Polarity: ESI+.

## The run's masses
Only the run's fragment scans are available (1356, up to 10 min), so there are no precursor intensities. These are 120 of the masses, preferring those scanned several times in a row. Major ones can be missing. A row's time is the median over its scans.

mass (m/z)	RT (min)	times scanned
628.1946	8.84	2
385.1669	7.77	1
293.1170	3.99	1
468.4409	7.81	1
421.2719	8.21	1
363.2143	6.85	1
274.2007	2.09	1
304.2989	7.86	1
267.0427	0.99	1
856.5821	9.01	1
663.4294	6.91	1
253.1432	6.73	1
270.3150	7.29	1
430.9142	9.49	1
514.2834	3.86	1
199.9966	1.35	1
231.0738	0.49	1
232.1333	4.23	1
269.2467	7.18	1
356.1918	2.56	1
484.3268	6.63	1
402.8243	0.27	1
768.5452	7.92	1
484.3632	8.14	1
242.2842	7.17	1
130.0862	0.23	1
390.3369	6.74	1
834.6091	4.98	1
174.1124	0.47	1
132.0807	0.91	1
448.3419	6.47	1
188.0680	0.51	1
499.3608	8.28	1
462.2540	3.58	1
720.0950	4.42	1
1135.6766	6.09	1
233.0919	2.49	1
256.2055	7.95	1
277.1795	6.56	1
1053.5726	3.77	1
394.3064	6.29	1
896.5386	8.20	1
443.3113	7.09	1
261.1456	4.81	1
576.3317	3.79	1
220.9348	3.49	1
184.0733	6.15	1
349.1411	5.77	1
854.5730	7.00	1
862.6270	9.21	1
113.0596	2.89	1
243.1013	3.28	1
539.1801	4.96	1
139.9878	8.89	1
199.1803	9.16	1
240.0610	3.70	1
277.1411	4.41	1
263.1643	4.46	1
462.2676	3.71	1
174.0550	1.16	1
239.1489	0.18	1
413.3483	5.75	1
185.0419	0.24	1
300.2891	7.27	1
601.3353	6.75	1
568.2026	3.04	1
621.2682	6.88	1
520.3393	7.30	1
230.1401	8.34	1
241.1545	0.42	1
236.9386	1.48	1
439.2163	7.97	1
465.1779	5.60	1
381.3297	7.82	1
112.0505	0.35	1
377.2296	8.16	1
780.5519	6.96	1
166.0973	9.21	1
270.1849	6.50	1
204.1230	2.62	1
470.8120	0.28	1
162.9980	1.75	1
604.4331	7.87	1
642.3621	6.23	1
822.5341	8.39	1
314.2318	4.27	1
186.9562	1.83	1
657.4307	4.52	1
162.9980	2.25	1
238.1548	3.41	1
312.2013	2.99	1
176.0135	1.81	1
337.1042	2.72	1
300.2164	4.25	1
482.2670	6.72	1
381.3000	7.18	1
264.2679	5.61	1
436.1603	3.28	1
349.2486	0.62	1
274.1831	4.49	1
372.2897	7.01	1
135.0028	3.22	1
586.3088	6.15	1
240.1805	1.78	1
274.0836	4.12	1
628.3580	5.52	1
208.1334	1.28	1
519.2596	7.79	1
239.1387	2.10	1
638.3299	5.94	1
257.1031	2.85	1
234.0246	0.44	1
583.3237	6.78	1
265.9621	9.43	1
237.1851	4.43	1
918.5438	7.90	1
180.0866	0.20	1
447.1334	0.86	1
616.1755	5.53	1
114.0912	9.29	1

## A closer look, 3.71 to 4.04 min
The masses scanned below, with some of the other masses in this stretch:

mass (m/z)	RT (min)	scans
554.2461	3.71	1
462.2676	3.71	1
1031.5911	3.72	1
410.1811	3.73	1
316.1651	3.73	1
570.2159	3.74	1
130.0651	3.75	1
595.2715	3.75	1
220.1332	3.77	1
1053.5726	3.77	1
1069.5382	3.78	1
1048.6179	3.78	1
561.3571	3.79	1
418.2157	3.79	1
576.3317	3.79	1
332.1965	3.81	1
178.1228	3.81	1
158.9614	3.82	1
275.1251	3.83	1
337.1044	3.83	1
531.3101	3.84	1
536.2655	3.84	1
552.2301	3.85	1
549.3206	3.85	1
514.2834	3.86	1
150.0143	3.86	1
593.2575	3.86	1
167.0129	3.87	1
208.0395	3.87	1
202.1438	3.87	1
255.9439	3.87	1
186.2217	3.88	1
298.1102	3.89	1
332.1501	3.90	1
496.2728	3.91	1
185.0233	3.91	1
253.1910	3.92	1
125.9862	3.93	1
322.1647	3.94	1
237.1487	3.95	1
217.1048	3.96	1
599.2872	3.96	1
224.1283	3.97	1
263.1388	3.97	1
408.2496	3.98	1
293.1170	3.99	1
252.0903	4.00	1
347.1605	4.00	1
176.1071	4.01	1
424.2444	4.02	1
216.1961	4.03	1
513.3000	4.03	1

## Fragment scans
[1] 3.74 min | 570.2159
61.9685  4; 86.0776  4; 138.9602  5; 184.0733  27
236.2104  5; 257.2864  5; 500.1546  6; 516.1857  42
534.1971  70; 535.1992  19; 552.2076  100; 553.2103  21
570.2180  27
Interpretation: C24H37NNaO13+ fits the precursor's mass; [M+Na]+ of C24H37NO13. Structure not assigned.
Fragment ions: 552.2076: C24H35NNaO12+ (loss of H2O); 570.2180: C24H37NNaO13+ (precursor)

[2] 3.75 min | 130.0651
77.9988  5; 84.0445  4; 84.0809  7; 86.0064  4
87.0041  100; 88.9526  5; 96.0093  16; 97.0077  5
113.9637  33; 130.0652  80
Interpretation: Ion formula probably C9H8N+. May be an in-source fragment. Some main peaks are unassigned, so the spectrum may be mixed.

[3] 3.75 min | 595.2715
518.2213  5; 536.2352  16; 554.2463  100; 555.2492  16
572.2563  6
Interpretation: Ion formula probably C26H47N2O9S2+. Another ion of the same compound would help confirm this.
Fragment ions: 536.2352: C24H42NO8S2+ (loss of C2H5NO); 554.2463: C24H44NO9S2+ (loss of C2H3N)

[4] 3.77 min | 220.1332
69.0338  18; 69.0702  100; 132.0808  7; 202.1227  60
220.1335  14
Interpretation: Composition C13H18NO2+; not identified further.
Fragment ions: 69.0338: C4H5O+; 69.0702: C5H9+; 132.0808: C9H10N+ (loss of C4H8O2); 202.1227: C13H16NO+ (loss of H2O); 220.1335: C13H18NO2+ (precursor)

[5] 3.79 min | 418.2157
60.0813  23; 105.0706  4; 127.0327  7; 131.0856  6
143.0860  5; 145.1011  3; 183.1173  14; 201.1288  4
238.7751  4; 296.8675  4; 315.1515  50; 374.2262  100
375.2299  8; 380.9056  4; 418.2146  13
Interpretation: Neutral losses: CO2 to 374.2262. Tentative formulas, best first: C22H32N3O3S+, score 0.60. If right, neutral C22H31N3O3S, [M+H]+. Assuming C22H32N3O3S+: assigned product ions: 374.2262 C21H32N3OS+, 315.1515 C18H23N2OS+, 183.1173 C14H15+, 143.0860 C11H11+, 131.0856 C10H11+, 127.0327 C5H7N2S+, 60.0813 C3H10N+. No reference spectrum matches.

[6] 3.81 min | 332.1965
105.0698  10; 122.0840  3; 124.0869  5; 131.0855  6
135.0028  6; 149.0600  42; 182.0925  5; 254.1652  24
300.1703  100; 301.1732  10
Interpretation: Neutral losses: CH4O to 300.1703. Tentative formulas, best first: C18H26N3O3+, score 0.60. If right, neutral C18H25N3O3, [M+H]+. Assuming C18H26N3O3+: fragments: 300.1703 C17H22N3O2+, 254.1652 C16H20N3+, 182.0925 C8H12N3O2+, 149.0600 C9H9O2+, 131.0855 C10H11+, 124.0869 C6H10N3+, 105.0698 C8H9+. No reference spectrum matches.

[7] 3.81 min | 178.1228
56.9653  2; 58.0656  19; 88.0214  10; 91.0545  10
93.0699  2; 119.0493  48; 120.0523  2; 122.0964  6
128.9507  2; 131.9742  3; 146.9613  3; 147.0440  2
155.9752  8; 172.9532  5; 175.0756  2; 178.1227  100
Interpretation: Composition C11H16NO+; not identified further. This scan alone may not settle the call.
Fragment ions: 58.0656: C3H8N+; 91.0545: C7H7+ (loss of C4H9NO); 119.0493: C8H7O+ (loss of C3H9N); 122.0964: C8H12N+ (loss of C3H4O); 178.1227: C11H16NO+ (precursor)
Ranked candidates for C11H16NO [M]+: trimethyl(phenacyl)azanium, C[N+](C)(C)CC(=O)c1ccccc1 (36%); (2-formylphenyl)methyl-trimethylazanium, C[N+](C)(C)Cc1ccccc1C=O (24%); none of these (40%)

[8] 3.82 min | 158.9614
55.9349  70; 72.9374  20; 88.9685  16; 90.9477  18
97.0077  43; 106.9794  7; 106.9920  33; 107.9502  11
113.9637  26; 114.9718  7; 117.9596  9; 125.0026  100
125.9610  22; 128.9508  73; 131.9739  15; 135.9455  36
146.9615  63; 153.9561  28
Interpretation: Likely salt cluster ion.

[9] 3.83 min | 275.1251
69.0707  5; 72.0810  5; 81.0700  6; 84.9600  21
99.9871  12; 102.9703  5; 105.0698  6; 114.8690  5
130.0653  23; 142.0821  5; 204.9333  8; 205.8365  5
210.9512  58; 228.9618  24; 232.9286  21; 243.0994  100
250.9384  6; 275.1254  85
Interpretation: Ion formula probably C14H20NaO4+.

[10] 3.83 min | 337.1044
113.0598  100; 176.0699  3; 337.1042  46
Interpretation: Ion formula probably C18H18NaO5+.
Fragment ions: 113.0598: C6H9O2+; 337.1042: C18H18NaO5+ (precursor)

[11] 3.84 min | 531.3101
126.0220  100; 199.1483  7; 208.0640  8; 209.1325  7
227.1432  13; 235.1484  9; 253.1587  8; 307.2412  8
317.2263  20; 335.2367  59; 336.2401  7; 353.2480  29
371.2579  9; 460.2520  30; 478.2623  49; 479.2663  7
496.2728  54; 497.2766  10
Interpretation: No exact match. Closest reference: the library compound, CC(CCC(=O)O)C1CCC2C3C(O)CC4CC(NCCS(=O)(=O)O)CCC4(C)C3CC(O)C12C ([M+NH4]+ 533.3255), shifted by -2.0157 (-H2). Likely C26H43NO7S, observed as [M+NH4]+. The link is tentative.
Fragment ions: 126.0220: C2H8NO3S+; 199.1483: C15H19+; 227.1432: C16H19O+; 460.2520: C26H38NO4S+; 478.2623: C26H40NO5S+ (loss of 2 H2O + NH3); 496.2728: C26H42NO6S+ (loss of H2O + NH3)

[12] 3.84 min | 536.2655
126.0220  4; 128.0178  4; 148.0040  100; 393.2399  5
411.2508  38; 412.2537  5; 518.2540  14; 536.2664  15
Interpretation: Appears at about the same time as scan 11, and the two masses fit one molecule, C26H43NO7S, as [M+NH4]+ there and [M+Na]+ here. [M+Na]+ of C26H43NO7S; a weak lead is CC(CCC(=O)NCCS(=O)(=O)O)C1CCC2C3C(O)CC4CC(O)CCC4(C)C3CC(=O)C12C or something close to it.
Fragment ions: 148.0040: C2H7NNaO3S+; 411.2508: C24H36NaO4+; 518.2540: C26H41NNaO6S+ (loss of H2O); 536.2664: C26H43NNaO7S+ (precursor)

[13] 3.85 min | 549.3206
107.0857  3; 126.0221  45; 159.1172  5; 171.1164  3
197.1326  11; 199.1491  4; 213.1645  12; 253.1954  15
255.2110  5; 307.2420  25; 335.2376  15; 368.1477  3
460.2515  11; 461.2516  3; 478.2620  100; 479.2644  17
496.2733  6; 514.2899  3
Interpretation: C26H49N2O8S+; most likely C26H45NO8S as [M+NH4]+. No structure assigned. Class: Steroids and steroid derivatives.
Fragment ions: 126.0221: C2H8NO3S+; 159.1172: C12H15+; 197.1326: C15H17+; 199.1491: C15H19+; 213.1645: C16H21+; 253.1954: C19H25+; 255.2110: C19H27+; 460.2515: C26H38NO4S+; 478.2620: C26H40NO5S+; 496.2733: C26H42NO6S+ (loss of 2 H2O + NH3)
Ranked candidates for C26H45NO8S [M+NH4]+: CC(CC(O)C(=O)NCCS(=O)(=O)O)C1CCC2C3C(O)CC4CC(O)CCC4(C)C3CC(O)C12C (27%); CC(CC(O)C(=O)NCCS(=O)(=O)O)C1CC(O)C2C3C(O)CC4CC(O)CCC4(C)C3CCC12C (6%); none of these (67%)

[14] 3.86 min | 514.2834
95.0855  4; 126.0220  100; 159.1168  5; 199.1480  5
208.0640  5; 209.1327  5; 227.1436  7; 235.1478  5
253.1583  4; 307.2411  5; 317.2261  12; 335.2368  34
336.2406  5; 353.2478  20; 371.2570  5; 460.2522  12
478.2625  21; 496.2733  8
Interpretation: Elutes with scan 12, and the two masses fit one molecule, C26H43NO7S, as [M+Na]+ there and [M+H]+ here. From this scan alone: Tentatively 7-oxo-taurodeoxycholate, CC(CCC(=O)NCCS(=O)(=O)O)C1CCC2C3C(=O)CC4CC(O)CCC4(C)C3CC(O)C12C (C26H43NO7S, [M+H]+). Class: Steroids and steroid derivatives.
Fragment ions: 95.0855: C7H11+; 126.0220: C2H8NO3S+; 159.1168: C12H15+; 199.1480: C15H19+; 208.0640: C7H14NO4S+; 209.1327: C16H17+; 227.1436: C16H19O+; 235.1478: C18H19+; 253.1583: C18H21O+; 307.2411: C23H31+; 317.2261: C24H29+; 335.2368: C24H31O+; 353.2478: C24H33O2+; 371.2570: C24H35O3+; 460.2522: C26H38NO4S+ (loss of 3 H2O); 478.2625: C26H40NO5S+ (loss of 2 H2O); 496.2733: C26H42NO6S+ (loss of H2O)
Ranked candidates for C26H43NO7S [M+H]+: 7-oxo-taurodeoxycholate, CC(CCC(=O)NCCS(=O)(=O)O)C1CCC2C3C(=O)CC4CC(O)CCC4(C)C3CC(O)C12C (53%); none of these (47%)

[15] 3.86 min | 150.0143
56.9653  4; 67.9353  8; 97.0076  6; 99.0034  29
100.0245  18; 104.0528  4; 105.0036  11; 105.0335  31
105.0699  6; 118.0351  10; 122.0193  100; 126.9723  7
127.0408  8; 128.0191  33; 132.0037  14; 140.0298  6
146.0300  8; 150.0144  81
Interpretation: Reads as magnesium adduct ion (MgC4H7O3Na+).

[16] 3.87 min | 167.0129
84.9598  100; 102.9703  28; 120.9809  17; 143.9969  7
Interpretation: Likely inorganic or metal-containing ion.

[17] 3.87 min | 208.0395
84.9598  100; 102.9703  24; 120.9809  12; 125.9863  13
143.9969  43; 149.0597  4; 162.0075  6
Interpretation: Reads as calcium adduct ion (CaC7H10N3O2+).

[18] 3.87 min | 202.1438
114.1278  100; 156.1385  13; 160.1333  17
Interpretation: Likely N-Acetylaminooctanoic acid, CCCCCCC(NC(C)=O)C(=O)O (C10H19NO3, [M+H]+). Class: Carboxylic acids and derivatives.
Fragment ions: 114.1278: C7H16N+ (loss of C3H4O3); 156.1385: C9H18NO+ (loss of CH2O2); 160.1333: C8H18NO2+ (loss of C2H2O)
Ranked candidates for C10H19NO3 [M+H]+: N-Acetylaminooctanoic acid, CCCCCCC(NC(C)=O)C(=O)O (73%); none of these (27%)

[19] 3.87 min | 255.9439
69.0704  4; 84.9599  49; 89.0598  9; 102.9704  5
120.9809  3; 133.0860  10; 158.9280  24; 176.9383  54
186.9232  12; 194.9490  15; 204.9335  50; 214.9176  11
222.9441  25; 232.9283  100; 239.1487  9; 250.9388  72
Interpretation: Likely inorganic or metal-containing ion.

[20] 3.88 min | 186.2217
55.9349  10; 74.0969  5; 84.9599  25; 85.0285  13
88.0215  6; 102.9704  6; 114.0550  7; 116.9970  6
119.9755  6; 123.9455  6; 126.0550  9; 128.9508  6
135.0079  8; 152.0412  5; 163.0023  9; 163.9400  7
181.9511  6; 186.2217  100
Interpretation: Ion formula probably C12H28N+. The call may need more than this one scan.

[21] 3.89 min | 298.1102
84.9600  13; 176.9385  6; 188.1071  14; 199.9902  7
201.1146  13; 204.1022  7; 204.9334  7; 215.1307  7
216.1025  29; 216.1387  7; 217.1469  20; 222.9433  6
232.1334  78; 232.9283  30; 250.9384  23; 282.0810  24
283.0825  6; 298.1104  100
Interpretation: Reads as calcium adduct ion (CaC8H24N3O4S+).

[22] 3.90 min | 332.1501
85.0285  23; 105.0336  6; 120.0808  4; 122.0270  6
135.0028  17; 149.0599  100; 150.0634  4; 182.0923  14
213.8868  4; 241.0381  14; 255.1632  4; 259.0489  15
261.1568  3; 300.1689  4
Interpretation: Likely Diethylene glycol dibenzoate, O=C(OCCOCCOC(=O)c1ccccc1)c1ccccc1 (C18H18O5, [M+NH4]+). Class: Benzene and substituted derivatives. This scan alone may not settle the call.
Fragment ions: 85.0285: C4H5O2+; 105.0336: C7H5O+ benzoyl; 149.0599: C9H9O2+ (piece *CCOC(=O)c1ccccc1)
Ranked candidates for C18H18O5 [M+NH4]+: Diethylene glycol dibenzoate, O=C(OCCOCCOC(=O)c1ccccc1)c1ccccc1 (87%); none of these (13%)

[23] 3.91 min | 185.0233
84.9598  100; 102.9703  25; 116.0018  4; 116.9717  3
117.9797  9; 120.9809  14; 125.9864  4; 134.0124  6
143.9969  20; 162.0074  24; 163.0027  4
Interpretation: Reads as calcium adduct ion (CaC5H9N2O3+).

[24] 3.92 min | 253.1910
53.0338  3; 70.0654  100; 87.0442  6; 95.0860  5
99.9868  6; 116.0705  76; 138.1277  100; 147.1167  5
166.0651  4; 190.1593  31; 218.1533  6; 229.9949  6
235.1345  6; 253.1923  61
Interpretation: Ion formula probably C14H25N2O2+. Class: Carboxylic acids and derivatives.
Fragment ions: 70.0654: C4H8N+; 87.0442: C4H7O2+; 95.0860: C7H11+; 116.0705: C5H10NO2+; 138.1277: C9H16N+; 147.1167: C11H15+; 190.1593: C13H20N+ (loss of CH5NO2); 218.1533: C14H20NO+ (loss of H2O + NH3); 253.1923: C14H25N2O2+ (precursor)

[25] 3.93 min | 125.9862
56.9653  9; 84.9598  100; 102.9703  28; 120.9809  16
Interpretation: Reads as calcium adduct ion (CaC3H4NO2+).

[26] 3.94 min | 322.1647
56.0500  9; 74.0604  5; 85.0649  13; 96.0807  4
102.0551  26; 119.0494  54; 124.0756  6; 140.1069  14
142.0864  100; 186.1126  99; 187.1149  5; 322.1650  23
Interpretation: Composition C17H24NO5+; not identified further.
Fragment ions: 56.0500: C3H6N+; 74.0604: C3H8NO+; 85.0649: C5H9O+; 102.0551: C4H8NO2+; 119.0494: C8H7O+; 124.0756: C7H10NO+; 140.1069: C8H14NO+; 142.0864: C7H12NO2+; 186.1126: C9H16NO3+; 322.1650: C17H24NO5+ (precursor)

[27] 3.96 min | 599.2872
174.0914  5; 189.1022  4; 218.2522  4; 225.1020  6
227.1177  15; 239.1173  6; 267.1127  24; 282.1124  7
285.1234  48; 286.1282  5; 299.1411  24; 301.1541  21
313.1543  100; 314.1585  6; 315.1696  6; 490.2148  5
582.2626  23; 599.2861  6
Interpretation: C34H39N4O6+; most likely C34H38N4O6 as [M+H]+. No structure assigned. Class: Tetrapyrroles and derivatives.
Fragment ions: 174.0914: C11H12NO+; 189.1022: C11H13N2O+; 225.1020: C14H13N2O+; 227.1177: C14H15N2O+; 239.1173: C15H15N2O+; 267.1127: C16H15N2O2+; 282.1124: C17H16NO3+; 285.1234: C16H17N2O3+; 299.1411: C20H17N3+•; 301.1541: C17H21N2O3+; 313.1543: C18H21N2O3+; 315.1696: C18H23N2O3+; 582.2626: C34H36N3O6+ (loss of NH3); 599.2861: C34H39N4O6+ (precursor)
Ranked candidates for C34H38N4O6 [M+H]+: C=CC1=C(C)C(=Cc2[nH]c(Cc3[nH]c(C=C4NC(=O)C(C)=C4C=C)c(C)c3CCC(=O)O)c(CCC(=O)OC)c2C)NC1=O (5%); C=CC1=C(C)C(=O)NC1=Cc1[nH]c(Cc2[nH]c(C=C3NC(=O)C(C)=C3C=C)c(C)c2CCC(=O)OC)c(CCC(=O)O)c1C (5%); C=CC1=C(C)C(=O)NC1=CC1=NC(C(C)c2[nH]c(C=C3NC(=O)C(C)=C3C=C)c(C)c2CCC(=O)O)C(CCC(=O)O)=C1C (5%); none of these (85%)

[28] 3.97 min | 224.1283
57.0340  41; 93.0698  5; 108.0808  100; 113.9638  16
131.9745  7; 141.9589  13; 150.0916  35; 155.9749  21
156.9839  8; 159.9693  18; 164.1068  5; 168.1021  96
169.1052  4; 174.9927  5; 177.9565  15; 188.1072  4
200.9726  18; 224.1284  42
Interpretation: Ion formula probably C12H18NO3+.
Fragment ions: 57.0340: C3H5O+; 93.0698: C7H9+; 108.0808: C7H10N+; 150.0916: C9H12NO+ (loss of C3H6O2); 164.1068: C10H14NO+ (loss of C2H4O2); 168.1021: C9H14NO2+ (loss of C3H4O); 188.1072: C12H14NO+ (loss of 2 H2O); 224.1284: C12H18NO3+ (precursor)

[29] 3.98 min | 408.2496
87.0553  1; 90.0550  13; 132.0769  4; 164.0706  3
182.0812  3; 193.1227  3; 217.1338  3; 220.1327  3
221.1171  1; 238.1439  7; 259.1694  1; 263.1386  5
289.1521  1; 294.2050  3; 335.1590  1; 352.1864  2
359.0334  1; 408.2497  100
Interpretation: Neutral losses: C4H8 to 352.1864. By mass alone: 90.0550 C3H8NO2+, 87.0553 C3H7N2O+. Tentative formulas, best first: C21H34N3O5+, score 0.47. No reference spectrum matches.

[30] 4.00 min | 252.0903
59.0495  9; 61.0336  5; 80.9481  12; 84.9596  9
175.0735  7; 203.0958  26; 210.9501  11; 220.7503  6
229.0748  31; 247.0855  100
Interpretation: Ion formula probably C9H18NO5S+. May be an in-source fragment. Some main peaks are unassigned, so the spectrum may be mixed.

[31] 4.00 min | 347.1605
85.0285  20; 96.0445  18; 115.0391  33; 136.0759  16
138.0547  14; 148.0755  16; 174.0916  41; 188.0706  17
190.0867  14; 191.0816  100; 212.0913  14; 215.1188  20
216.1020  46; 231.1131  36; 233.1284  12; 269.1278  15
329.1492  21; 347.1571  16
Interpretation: Ion formula probably C18H23N2O5+.
Fragment ions: 85.0285: C4H5O2+; 96.0445: C5H6NO+; 115.0391: C5H7O3+; 136.0759: C8H10NO+; 138.0547: C7H8NO2+; 148.0755: C9H10NO+; 174.0916: C11H12NO+; 188.0706: C11H10NO2+; 190.0867: C11H12NO2+; 191.0816: C10H11N2O2+; 212.0913: C10H14NO4+; 215.1188: C13H15N2O+; 216.1020: C13H14NO2+; 231.1131: C13H15N2O2+; 233.1284: C13H17N2O2+; 269.1278: C16H17N2O2+ (loss of C2H6O3); 329.1492: C18H21N2O4+ (loss of H2O); 347.1571: C18H23N2O5+ (precursor)

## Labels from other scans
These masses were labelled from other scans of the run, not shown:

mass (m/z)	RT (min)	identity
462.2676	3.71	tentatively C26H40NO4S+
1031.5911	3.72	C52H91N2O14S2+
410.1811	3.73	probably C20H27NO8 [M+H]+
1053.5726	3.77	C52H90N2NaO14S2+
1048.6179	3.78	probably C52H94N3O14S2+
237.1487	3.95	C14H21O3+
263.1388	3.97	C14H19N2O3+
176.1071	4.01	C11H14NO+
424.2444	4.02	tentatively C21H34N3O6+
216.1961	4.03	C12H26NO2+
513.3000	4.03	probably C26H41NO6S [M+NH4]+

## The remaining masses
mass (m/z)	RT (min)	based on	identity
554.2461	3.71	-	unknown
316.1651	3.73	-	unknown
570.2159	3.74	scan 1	probably C24H37NO13 [M+Na]+
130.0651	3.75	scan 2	tentatively C9H8N+ (the spectrum may be mixed)
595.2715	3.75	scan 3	tentatively C26H47N2O9S2+
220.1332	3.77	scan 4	C13H18NO2+
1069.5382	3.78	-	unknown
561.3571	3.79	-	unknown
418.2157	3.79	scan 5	unknown
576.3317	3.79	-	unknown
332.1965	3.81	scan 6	unknown
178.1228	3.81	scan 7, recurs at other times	probably C11H16NO+ (perhaps background, or a peak's tail)
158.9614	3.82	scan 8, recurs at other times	probably a salt cluster ion (perhaps background, or a peak's tail)
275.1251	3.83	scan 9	tentatively C14H20NaO4+
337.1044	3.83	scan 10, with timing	probably [M+Na]+ of the molecule that gives 332.1501 (likely Diethylene glycol dibenzoate), usually a lab contaminant
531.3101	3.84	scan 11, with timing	probably [M+NH4]+ of the molecule that gives 514.2834 (tentatively 7-oxo-taurodeoxycholate)
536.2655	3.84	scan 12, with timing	tentatively CC(CCC(=O)NCCS(=O)(=O)O)C1CCC2C3C(O)CC4CC(O)CCC4(C)C3CC(=O)C12C or an isomer, C26H43NO7S [M+Na]+, though it may just be [M+Na]+ of the molecule that gives 514.2834 (tentatively 7-oxo-taurodeoxycholate)
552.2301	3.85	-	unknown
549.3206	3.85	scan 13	probably C26H45NO8S [M+NH4]+
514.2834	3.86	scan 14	tentatively 7-oxo-taurodeoxycholate, C26H43NO7S [M+H]+
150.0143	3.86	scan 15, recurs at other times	probably a magnesium adduct ion (perhaps background, or a peak's tail)
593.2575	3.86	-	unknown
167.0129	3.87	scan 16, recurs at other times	probably an inorganic or metal-containing ion (perhaps background, or a peak's tail)
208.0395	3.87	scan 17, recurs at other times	probably a calcium adduct ion (perhaps background, or a peak's tail)
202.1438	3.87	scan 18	likely N-Acetylaminooctanoic acid, C10H19NO3 [M+H]+
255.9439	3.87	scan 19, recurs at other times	probably an inorganic or metal-containing ion (perhaps background, or a peak's tail)
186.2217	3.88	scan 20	tentatively C12H28N+
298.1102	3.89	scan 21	probably a calcium adduct ion
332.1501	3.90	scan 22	likely Diethylene glycol dibenzoate, C18H18O5 [M+NH4]+, usually a lab contaminant
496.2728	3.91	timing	probably [M+H-H2O]+ of the molecule that gives 514.2834 (tentatively 7-oxo-taurodeoxycholate)
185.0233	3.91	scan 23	probably a calcium adduct ion
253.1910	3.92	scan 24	tentatively C14H25N2O2+
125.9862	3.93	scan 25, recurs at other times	probably a calcium adduct ion (perhaps background, or a peak's tail)
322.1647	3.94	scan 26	C17H24NO5+
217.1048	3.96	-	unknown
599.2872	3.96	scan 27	probably C34H38N4O6 [M+H]+
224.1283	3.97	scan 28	tentatively C12H18NO3+
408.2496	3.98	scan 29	unknown
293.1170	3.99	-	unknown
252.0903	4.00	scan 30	tentatively C9H18NO5S+ (the spectrum may be mixed)
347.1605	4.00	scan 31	tentatively C18H23N2O5+

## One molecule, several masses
- At 3.86 min, 3 masses probably come from one molecule, tentatively 7-oxo-taurodeoxycholate (C26H43NO7S): 514.2834 [M+H]+, 531.3101 [M+NH4]+ and 496.2728 [M+H-H2O]+.
- At 3.90 min, 2 masses probably come from one molecule, likely Diethylene glycol dibenzoate (C18H18O5), usually a lab contaminant: 332.1501 [M+NH4]+ and 337.1044 [M+Na]+.